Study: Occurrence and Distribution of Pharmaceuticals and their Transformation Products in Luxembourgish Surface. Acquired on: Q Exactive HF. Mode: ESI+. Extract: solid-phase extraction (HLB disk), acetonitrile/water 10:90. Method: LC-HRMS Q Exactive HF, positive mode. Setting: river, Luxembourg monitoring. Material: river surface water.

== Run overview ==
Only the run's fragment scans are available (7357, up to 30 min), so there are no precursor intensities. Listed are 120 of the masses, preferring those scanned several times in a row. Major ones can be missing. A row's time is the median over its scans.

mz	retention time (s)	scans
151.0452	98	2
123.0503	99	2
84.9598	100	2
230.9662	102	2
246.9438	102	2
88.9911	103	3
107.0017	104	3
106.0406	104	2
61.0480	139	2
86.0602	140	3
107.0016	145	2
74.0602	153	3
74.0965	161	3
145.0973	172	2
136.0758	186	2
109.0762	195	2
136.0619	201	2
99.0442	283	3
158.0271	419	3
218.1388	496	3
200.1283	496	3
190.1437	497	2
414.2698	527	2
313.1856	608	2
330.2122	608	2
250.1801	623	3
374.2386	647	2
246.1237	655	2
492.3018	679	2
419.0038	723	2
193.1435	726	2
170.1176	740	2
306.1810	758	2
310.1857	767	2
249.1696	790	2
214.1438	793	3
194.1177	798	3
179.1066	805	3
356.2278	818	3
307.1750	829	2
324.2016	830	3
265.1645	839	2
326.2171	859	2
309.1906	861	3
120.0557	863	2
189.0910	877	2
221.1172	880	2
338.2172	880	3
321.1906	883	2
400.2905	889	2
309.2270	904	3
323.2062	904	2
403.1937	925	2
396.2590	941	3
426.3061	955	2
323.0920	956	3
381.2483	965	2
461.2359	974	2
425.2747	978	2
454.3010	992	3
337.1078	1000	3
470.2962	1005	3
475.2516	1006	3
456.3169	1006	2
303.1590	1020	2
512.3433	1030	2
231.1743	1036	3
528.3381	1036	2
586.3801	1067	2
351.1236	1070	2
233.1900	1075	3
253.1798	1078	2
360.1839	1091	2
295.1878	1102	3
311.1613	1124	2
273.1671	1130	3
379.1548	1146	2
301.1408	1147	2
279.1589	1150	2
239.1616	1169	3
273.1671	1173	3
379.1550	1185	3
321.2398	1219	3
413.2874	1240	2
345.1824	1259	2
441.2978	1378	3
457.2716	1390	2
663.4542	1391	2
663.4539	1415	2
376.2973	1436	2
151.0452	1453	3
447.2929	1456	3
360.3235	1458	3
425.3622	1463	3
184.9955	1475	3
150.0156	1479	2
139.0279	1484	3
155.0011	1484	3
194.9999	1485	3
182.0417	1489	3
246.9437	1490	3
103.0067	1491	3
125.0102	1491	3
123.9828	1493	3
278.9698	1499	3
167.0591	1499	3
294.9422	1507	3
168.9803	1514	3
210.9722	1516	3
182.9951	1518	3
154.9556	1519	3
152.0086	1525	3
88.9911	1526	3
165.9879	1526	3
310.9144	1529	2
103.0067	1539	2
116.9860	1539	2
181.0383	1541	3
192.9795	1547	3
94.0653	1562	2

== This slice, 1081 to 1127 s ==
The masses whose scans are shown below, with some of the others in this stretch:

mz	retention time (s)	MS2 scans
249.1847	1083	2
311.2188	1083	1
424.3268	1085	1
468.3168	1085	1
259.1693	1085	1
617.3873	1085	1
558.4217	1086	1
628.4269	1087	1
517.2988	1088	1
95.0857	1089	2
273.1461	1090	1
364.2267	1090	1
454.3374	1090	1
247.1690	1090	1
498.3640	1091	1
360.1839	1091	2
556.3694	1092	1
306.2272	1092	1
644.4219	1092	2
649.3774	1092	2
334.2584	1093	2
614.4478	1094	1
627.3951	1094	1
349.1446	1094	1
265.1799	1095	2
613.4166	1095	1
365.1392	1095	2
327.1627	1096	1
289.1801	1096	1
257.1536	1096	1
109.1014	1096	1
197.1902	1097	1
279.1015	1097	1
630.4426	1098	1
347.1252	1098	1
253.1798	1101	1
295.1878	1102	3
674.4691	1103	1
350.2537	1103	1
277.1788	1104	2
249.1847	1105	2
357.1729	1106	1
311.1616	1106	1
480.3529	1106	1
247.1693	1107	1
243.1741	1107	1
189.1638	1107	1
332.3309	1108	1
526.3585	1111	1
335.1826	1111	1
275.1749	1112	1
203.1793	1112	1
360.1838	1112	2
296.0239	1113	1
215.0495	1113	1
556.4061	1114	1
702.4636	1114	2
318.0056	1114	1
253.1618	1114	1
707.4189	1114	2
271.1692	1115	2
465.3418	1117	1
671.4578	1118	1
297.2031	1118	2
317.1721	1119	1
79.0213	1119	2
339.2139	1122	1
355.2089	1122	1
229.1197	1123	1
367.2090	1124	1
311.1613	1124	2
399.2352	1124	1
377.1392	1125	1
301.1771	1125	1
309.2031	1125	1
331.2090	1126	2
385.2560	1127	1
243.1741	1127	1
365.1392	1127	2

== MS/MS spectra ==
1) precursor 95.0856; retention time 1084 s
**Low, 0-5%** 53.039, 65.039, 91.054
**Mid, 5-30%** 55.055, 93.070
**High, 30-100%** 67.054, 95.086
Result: Ion formula C7H11+; adduct and structure open.
Fragment ions: 55.055 C4H7+ (loss of C3H4); 65.039 C5H5+ (loss of C2H6); 67.054 C5H7+ (loss of C2H4); 95.086 C7H11+ (precursor)

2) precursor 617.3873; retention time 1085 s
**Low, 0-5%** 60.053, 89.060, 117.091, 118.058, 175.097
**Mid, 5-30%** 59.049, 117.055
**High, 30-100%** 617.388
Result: Fragments with one fitting formula: 117.091 C6H13O2+, 117.055 C5H9O3+, 59.049 C3H7O+. Candidate ion formulas, none certain: C30H58NaO11+ 0.22.

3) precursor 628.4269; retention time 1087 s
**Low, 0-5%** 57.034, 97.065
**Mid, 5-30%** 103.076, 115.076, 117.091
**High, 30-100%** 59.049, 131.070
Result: Likely formula C30H58O12 ([M+NH4]+, ion C30H62NO12+).
Fragment ions: 59.049 C3H7O+; 103.076 C5H11O2+; 115.076 C6H11O2+; 117.091 C6H13O2+; 131.070 C6H11O3+

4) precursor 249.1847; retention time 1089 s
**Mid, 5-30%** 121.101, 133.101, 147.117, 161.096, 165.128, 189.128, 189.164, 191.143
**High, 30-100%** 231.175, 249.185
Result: Likely formula C16H24O2 ([M+H]+, ion C16H25O2+).
Fragment ions: 121.101 C9H13+ (loss of C7H12O2); 133.101 C10H13+ (loss of C6H12O2); 147.117 C11H15+ (loss of C5H10O2); 161.096 C11H13O+ (loss of C5H12O); 165.128 C11H17O+ (loss of C5H8O); 189.128 C13H17O+ (loss of C3H8O); 189.164 C14H21+ (loss of C2H4O2); 191.143 C13H19O+ (loss of C3H6O); 231.175 C16H23O+ (loss of H2O); 249.185 C16H25O2+ (precursor)

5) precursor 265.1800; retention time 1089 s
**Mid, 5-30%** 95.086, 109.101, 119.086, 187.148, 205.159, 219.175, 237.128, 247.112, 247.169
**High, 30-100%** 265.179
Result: Ion formula C16H25O3+; adduct and structure open.
Fragment ions: 95.086 C7H11+ (loss of C9H14O3); 109.101 C8H13+ (loss of C8H12O3); 119.086 C9H11+ (loss of C7H14O3); 187.148 C14H19+ (loss of C2H6O3); 205.159 C14H21O+ (loss of C2H4O2); 219.175 C15H23O+ (loss of CH2O2); 247.169 C16H23O2+ (loss of H2O); 265.179 C16H25O3+ (precursor)

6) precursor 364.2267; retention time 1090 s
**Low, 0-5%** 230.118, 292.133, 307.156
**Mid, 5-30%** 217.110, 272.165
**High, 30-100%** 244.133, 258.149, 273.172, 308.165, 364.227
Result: Likely formula C24H29NO2 ([M+H]+, ion C24H30NO2+).
Fragment ions: 217.110 C13H15NO2+•; 244.133 C15H18NO2+ (loss of C9H12); 258.149 C16H20NO2+ (loss of C8H10); 272.165 C17H22NO2+ (loss of C7H8); 273.172 C17H23NO2+•; 308.165 C20H22NO2+ (loss of C4H8); 364.227 C24H30NO2+ (precursor)

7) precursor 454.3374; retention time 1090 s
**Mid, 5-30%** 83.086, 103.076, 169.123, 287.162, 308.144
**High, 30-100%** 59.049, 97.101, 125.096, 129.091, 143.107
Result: Likely formula C22H44O8 ([M+NH4]+, ion C22H48NO8+).
Fragment ions: 59.049 C3H7O+; 83.086 C6H11+; 97.101 C7H13+; 103.076 C5H11O2+; 125.096 C8H13O+; 129.091 C7H13O2+; 143.107 C8H15O2+; 169.123 C10H17O2+

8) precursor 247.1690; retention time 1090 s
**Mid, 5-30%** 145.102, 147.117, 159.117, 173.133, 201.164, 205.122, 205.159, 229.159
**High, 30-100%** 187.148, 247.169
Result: Ion formula C16H23O2+; adduct and structure open.
Fragment ions: 145.102 C11H13+ (loss of C5H10O2); 147.117 C11H15+ (loss of C5H8O2); 159.117 C12H15+ (loss of C4H8O2); 173.133 C13H17+ (loss of C3H6O2); 187.148 C14H19+ (loss of C2H4O2); 201.164 C15H21+ (loss of CH2O2); 205.122 C13H17O2+ (loss of C3H6); 205.159 C14H21O+ (loss of C2H2O); 229.159 C16H21O+ (loss of H2O); 247.169 C16H23O2+ (precursor)

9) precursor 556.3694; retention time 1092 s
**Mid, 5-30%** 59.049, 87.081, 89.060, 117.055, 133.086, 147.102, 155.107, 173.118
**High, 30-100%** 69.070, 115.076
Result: Best ion formula, uncertain: C26H54NO11+. This spectrum alone may not be enough to confirm it.
Fragment ions: 59.049 C3H7O+; 69.070 C5H9+; 87.081 C5H11O+; 89.060 C4H9O2+; 115.076 C6H11O2+; 117.055 C5H9O3+; 133.086 C6H13O3+; 147.102 C7H15O3+; 155.107 C9H15O2+; 173.118 C9H17O3+
Structure candidates for C26H50O11 [M+NH4]+, most likely first: CCCCCCCCCC(=O)OCCOCCOCCOCCOCCOCCOCCOCC(=O)O (0.29); not listed (0.71)

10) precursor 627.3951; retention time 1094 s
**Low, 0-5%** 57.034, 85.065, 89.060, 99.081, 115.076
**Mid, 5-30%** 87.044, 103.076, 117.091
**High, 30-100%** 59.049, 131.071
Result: Ion formula C30H59O13+; adduct and structure open.
Fragment ions: 59.049 C3H7O+; 87.044 C4H7O2+; 103.076 C5H11O2+; 117.091 C6H13O2+; 131.071 C6H11O3+

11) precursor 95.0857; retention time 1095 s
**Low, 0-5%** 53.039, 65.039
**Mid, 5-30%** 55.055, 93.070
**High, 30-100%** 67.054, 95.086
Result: Ion formula C7H11+; adduct and structure open.
Fragment ions: 55.055 C4H7+ (loss of C3H4); 65.039 C5H5+ (loss of C2H6); 67.054 C5H7+ (loss of C2H4); 95.086 C7H11+ (precursor)

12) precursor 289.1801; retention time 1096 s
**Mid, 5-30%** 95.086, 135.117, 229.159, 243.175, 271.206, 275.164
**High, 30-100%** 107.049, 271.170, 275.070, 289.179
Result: Ion formula C18H25O3+; adduct and structure open.
Fragment ions: 95.086 C7H11+ (loss of C11H14O3); 107.049 C7H7O+ (loss of C11H18O2); 135.117 C10H15+ (loss of C8H10O3); 229.159 C16H21O+ (loss of C2H4O2); 243.175 C17H23O+ (loss of CH2O2); 271.170 C18H23O2+ (loss of H2O); 275.164 C17H23O3+ (loss of CH2); 289.179 C18H25O3+ (precursor)

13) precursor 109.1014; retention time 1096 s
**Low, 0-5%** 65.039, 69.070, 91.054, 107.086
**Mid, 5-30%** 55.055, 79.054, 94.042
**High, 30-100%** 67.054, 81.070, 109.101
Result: Ion formula C8H13+; adduct and structure open.
Fragment ions: 55.055 C4H7+ (loss of C4H6); 67.054 C5H7+ (loss of C3H6); 79.054 C6H7+ (loss of C2H6); 81.070 C6H9+ (loss of C2H4); 109.101 C8H13+ (precursor)

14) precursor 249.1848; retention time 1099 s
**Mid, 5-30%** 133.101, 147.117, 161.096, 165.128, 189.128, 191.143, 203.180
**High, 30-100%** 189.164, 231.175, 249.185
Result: Likely formula C16H24O2 ([M+H]+, ion C16H25O2+).
Fragment ions: 133.101 C10H13+ (loss of C6H12O2); 147.117 C11H15+ (loss of C5H10O2); 161.096 C11H13O+ (loss of C5H12O); 165.128 C11H17O+ (loss of C5H8O); 189.128 C13H17O+ (loss of C3H8O); 189.164 C14H21+ (loss of C2H4O2); 191.143 C13H19O+ (loss of C3H6O); 203.180 C15H23+ (loss of CH2O2); 231.175 C16H23O+ (loss of H2O); 249.185 C16H25O2+ (precursor)

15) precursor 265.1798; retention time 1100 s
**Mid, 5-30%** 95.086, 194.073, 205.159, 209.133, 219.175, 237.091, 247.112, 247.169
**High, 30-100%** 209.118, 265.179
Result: Ion formula C16H25O3+; adduct and structure open.
Fragment ions: 95.086 C7H11+ (loss of C9H14O3); 205.159 C14H21O+ (loss of C2H4O2); 209.118 C12H17O3+ (loss of C4H8); 219.175 C15H23O+ (loss of CH2O2); 247.169 C16H23O2+ (loss of H2O); 265.179 C16H25O3+ (precursor)

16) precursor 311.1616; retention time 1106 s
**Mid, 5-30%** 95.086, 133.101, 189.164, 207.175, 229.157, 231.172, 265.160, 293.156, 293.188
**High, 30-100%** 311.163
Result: Ion formula C18H24NaO3+; adduct and structure open. This ion alone may not settle the call.
Fragment ions: 95.086 C7H11+; 133.101 C10H13+ (loss of C8H11NaO3); 189.164 C14H21+ (loss of C4H3NaO3); 207.175 C14H23O+ (loss of C4HNaO2); 229.157 C14H22NaO+ (loss of C4H2O2); 311.163 C18H24NaO3+ (precursor)

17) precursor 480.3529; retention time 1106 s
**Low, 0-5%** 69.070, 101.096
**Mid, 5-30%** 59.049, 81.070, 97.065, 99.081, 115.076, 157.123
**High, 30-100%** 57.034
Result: Likely formula C24H46O8 ([M+NH4]+, ion C24H50NO8+).
Fragment ions: 57.034 C3H5O+; 59.049 C3H7O+; 81.070 C6H9+; 97.065 C6H9O+; 99.081 C6H11O+; 115.076 C6H11O2+; 157.123 C9H17O2+

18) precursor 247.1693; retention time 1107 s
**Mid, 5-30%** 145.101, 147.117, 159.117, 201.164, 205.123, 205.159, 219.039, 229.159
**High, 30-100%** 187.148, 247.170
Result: Ion formula C16H23O2+; adduct and structure open.
Fragment ions: 145.101 C11H13+ (loss of C5H10O2); 147.117 C11H15+ (loss of C5H8O2); 159.117 C12H15+ (loss of C4H8O2); 187.148 C14H19+ (loss of C2H4O2); 201.164 C15H21+ (loss of CH2O2); 205.123 C13H17O2+ (loss of C3H6); 205.159 C14H21O+ (loss of C2H2O); 229.159 C16H21O+ (loss of H2O); 247.170 C16H23O2+ (precursor)

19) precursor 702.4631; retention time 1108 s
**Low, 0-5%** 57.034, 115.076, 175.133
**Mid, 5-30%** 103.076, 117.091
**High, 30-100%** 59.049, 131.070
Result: Likely formula C33H64O14 ([M+NH4]+, ion C33H68NO14+).
Fragment ions: 59.049 C3H7O+; 103.076 C5H11O2+; 117.091 C6H13O2+; 131.070 C6H11O3+

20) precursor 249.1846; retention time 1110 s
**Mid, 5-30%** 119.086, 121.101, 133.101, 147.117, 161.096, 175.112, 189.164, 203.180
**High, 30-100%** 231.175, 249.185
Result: Ion formula C16H25O2+; adduct and structure open.
Fragment ions: 119.086 C9H11+ (loss of C7H14O2); 121.101 C9H13+ (loss of C7H12O2); 133.101 C10H13+ (loss of C6H12O2); 147.117 C11H15+ (loss of C5H10O2); 161.096 C11H13O+ (loss of C5H12O); 175.112 C12H15O+ (loss of C4H10O); 189.164 C14H21+ (loss of C2H4O2); 203.180 C15H23+ (loss of CH2O2); 231.175 C16H23O+ (loss of H2O); 249.185 C16H25O2+ (precursor)

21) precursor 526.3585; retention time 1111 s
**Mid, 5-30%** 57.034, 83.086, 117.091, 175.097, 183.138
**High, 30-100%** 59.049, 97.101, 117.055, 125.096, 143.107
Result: Likely formula C25H48O10 ([M+NH4]+, ion C25H52NO10+). Likely class: Carboxylic acids and derivatives.
Fragment ions: 57.034 C3H5O+; 59.049 C3H7O+; 83.086 C6H11+; 97.101 C7H13+; 117.055 C5H9O3+; 117.091 C6H13O2+; 125.096 C8H13O+; 143.107 C8H15O2+; 175.097 C8H15O4+; 183.138 C11H19O2+

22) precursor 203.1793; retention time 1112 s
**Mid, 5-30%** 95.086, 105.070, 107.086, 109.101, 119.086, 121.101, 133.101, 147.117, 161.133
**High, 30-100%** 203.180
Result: Ion formula C15H23+; adduct and structure open.
Fragment ions: 95.086 C7H11+ (loss of C8H12); 105.070 C8H9+ (loss of C7H14); 107.086 C8H11+ (loss of C7H12); 109.101 C8H13+ (loss of C7H10); 119.086 C9H11+ (loss of C6H12); 121.101 C9H13+ (loss of C6H10); 133.101 C10H13+ (loss of C5H10); 147.117 C11H15+ (loss of C4H8); 161.133 C12H17+ (loss of C3H6); 203.180 C15H23+ (precursor)

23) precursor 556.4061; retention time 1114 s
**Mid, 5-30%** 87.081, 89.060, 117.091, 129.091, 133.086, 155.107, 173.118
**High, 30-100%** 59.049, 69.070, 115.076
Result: Fragments with one fitting formula: 173.118 C9H17O3+, 155.107 C9H15O2+, 133.086 C6H13O3+, 129.091 C7H13O2+, 117.091 C6H13O2+, 115.076 C6H11O2+, 89.060 C4H9O2+, 87.081 C5H11O+, 69.070 C5H9+, 59.049 C3H7O+. Possible markers: 133.086 (polyethylene glycol unit), 89.060 (polyethylene glycol unit). Candidate ion formulas, none certain: C27H58NO10+ 0.46.

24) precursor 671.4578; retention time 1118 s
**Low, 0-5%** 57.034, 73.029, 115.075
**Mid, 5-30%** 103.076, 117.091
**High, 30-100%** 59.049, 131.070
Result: Candidate ion formulas, none certain: C33H67O13+ 0.68. The first would be C33H66O13 as [M+H]+. Under C33H67O13+: assigned ions: 131.070 C6H11O3+, 117.091 C6H13O2+, 103.076 C5H11O2+, 59.049 C3H7O+, 57.034 C3H5O+.

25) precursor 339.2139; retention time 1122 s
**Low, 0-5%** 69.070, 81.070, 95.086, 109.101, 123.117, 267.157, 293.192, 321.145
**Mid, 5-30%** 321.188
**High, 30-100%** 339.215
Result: Fragments with one fitting formula: 123.117 C9H15+, 109.101 C8H13+, 95.086 C7H11+, 81.070 C6H9+, 69.070 C5H9+.

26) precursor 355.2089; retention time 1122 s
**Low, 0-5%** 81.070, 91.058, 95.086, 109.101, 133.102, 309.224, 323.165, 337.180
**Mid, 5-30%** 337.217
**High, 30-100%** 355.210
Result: Fragments with one fitting formula: 133.102 C10H13+, 109.101 C8H13+, 95.086 C7H11+, 81.070 C6H9+.

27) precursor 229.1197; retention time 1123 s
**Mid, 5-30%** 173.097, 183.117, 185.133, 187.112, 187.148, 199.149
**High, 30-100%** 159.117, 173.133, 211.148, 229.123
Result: Best ion formula, uncertain: C13H18NaO2+. This ion alone may not settle the call.
Fragment ions: 159.117 C12H15+ (loss of CH3NaO2); 173.097 C12H13O+; 187.112 C13H15O+; 229.123 C13H18NaO2+ (precursor)

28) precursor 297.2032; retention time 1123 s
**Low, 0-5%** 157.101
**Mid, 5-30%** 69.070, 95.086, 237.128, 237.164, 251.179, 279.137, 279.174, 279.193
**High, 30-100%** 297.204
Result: Precursor loses H2O to 279.193. Fragments with one fitting formula: 95.086 C7H11+, 69.070 C5H9+.

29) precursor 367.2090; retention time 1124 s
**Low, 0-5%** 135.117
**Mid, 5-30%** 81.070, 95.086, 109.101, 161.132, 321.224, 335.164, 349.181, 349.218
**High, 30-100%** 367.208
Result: Best ion formula, uncertain: C18H32NaO6+. This spectrum alone may not be enough to confirm it.
Fragment ions: 81.070 C6H9+; 95.086 C7H11+; 109.101 C8H13+; 135.117 C10H15+; 161.132 C12H17+; 367.208 C18H32NaO6+ (precursor)

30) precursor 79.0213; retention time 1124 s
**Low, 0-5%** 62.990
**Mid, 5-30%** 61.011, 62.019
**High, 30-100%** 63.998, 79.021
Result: Dimethyl sulfoxide, C[S+](C)[O-]; C2H6OS, [M+H]+. No standard was run.
Fragment ions: 61.011 C2H5S+ (loss of H2O); 79.021 C2H7OS+ (precursor)
Structure candidates for C2H6OS [M+H]+, most likely first: Dimethyl sulfoxide, C[S+](C)[O-] (0.90); not listed (0.10)

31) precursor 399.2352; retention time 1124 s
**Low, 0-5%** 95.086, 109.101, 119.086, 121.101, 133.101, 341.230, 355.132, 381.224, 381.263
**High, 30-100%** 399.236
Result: Fragments with one fitting formula: 133.101 C10H13+, 121.101 C9H13+, 119.086 C9H11+, 109.101 C8H13+, 95.086 C7H11+.

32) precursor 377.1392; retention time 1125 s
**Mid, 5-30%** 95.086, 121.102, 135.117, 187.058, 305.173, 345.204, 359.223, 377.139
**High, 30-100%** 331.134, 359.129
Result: Precursor loses H2O to 359.129, CH2O2 to 331.134. Candidate ion formulas, none certain: C23H21O5+ 0.87. Under C23H21O5+: peaks explained: 359.129 C23H19O4+, 331.134 C22H19O3+, 121.102 C9H13+, 95.086 C7H11+.

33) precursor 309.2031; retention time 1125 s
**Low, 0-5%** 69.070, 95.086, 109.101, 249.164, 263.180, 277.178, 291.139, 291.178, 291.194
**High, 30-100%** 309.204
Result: Best ion formula, uncertain: C16H30NaO4+. This spectrum alone may not be enough to confirm it.
Fragment ions: 69.070 C5H9+; 95.086 C7H11+; 109.101 C8H13+; 277.178 C15H26NaO3+ (loss of CH4O); 291.194 C16H28NaO3+ (loss of H2O); 309.204 C16H30NaO4+ (precursor)

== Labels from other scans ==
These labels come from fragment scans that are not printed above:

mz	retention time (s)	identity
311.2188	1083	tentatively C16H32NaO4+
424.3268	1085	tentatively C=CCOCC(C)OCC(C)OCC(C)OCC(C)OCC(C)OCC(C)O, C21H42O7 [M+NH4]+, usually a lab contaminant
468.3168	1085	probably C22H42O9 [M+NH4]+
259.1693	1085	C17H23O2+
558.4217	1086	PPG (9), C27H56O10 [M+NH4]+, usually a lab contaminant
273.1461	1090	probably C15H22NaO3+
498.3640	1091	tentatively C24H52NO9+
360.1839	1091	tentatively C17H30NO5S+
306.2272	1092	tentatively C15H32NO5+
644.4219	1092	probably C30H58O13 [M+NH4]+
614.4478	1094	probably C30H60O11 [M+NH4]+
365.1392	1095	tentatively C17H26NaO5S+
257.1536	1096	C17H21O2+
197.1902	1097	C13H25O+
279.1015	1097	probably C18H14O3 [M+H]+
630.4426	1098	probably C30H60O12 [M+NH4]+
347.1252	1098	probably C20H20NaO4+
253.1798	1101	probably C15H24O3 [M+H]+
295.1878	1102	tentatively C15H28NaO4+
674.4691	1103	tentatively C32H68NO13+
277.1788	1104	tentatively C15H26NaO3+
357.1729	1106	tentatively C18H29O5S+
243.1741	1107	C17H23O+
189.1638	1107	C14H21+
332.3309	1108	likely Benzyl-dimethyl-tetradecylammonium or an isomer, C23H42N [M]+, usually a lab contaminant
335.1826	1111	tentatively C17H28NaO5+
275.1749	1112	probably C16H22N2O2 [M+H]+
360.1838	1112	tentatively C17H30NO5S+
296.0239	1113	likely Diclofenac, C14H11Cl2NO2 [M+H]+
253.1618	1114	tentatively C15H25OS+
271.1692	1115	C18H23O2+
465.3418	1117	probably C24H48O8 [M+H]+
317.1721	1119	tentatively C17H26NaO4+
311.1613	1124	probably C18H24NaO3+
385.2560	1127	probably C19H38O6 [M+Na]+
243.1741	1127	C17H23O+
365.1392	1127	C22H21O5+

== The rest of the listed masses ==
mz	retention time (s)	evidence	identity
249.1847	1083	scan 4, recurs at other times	probably C16H24O2 [M+H]+ (perhaps background, or a peak's tail)
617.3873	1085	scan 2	unknown
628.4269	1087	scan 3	probably C30H58O12 [M+NH4]+
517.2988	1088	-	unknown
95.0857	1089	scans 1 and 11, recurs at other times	C7H11+ (perhaps background, or a peak's tail)
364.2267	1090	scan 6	probably C24H29NO2 [M+H]+
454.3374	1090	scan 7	probably C22H44O8 [M+NH4]+
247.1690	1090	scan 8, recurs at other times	C16H23O2+ (perhaps background, or a peak's tail)
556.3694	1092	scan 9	tentatively C26H54NO11+
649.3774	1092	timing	probably [M+Na]+ of the molecule that gives 644.4219 (C30H58O13)
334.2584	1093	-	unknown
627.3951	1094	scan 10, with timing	probably [M+H]+ of the molecule that gives 644.4219 (C30H58O13)
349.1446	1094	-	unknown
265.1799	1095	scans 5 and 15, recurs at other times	C16H25O3+ (perhaps background, or a peak's tail)
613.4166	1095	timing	probably [M+H]+ of the molecule that gives 630.4426 (C30H60O12)
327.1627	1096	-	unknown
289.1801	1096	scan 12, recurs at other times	C18H25O3+ (perhaps background, or a peak's tail)
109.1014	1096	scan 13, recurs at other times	C8H13+ (perhaps background, or a peak's tail)
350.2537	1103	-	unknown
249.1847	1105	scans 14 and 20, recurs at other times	probably C16H24O2 [M+H]+ (perhaps background, or a peak's tail)
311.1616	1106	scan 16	probably C18H24NaO3+
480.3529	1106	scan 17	probably C24H46O8 [M+NH4]+
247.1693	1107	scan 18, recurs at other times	C16H23O2+ (perhaps background, or a peak's tail)
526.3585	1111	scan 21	probably C25H48O10 [M+NH4]+
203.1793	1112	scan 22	C15H23+
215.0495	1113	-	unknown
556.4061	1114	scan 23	unknown
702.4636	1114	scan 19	probably C33H64O14 [M+NH4]+
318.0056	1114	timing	probably [M+Na]+ of the molecule that gives 296.0239 (likely Diclofenac)
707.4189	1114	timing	probably [M+Na]+ of the molecule that gives 702.4636 (C33H64O14)
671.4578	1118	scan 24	unknown
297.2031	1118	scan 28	unknown
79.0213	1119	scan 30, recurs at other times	Dimethyl sulfoxide, C2H6OS [M+H]+, usually a lab contaminant (perhaps background, or a peak's tail)
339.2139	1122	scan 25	unknown
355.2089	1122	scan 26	unknown
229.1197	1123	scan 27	tentatively C13H18NaO2+
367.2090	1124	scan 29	tentatively C18H32NaO6+
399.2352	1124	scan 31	unknown
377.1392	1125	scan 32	unknown
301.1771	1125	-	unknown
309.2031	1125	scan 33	tentatively C16H30NaO4+
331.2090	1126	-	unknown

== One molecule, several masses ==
- At 1092 s, 3 masses probably come from one molecule, C30H58O13: 644.4219 [M+NH4]+, 627.3951 [M+H]+ and 649.3774 [M+Na]+.
- At 1098 s, 2 masses probably come from one molecule, C30H60O12: 630.4426 [M+NH4]+ and 613.4166 [M+H]+.
- At 1113 s, 2 masses probably come from one molecule, likely Diclofenac (C14H11Cl2NO2): 296.0239 [M+H]+ and 318.0056 [M+Na]+.
- At 1114 s, 2 masses probably come from one molecule, C33H64O14: 702.4636 [M+NH4]+ and 707.4189 [M+Na]+.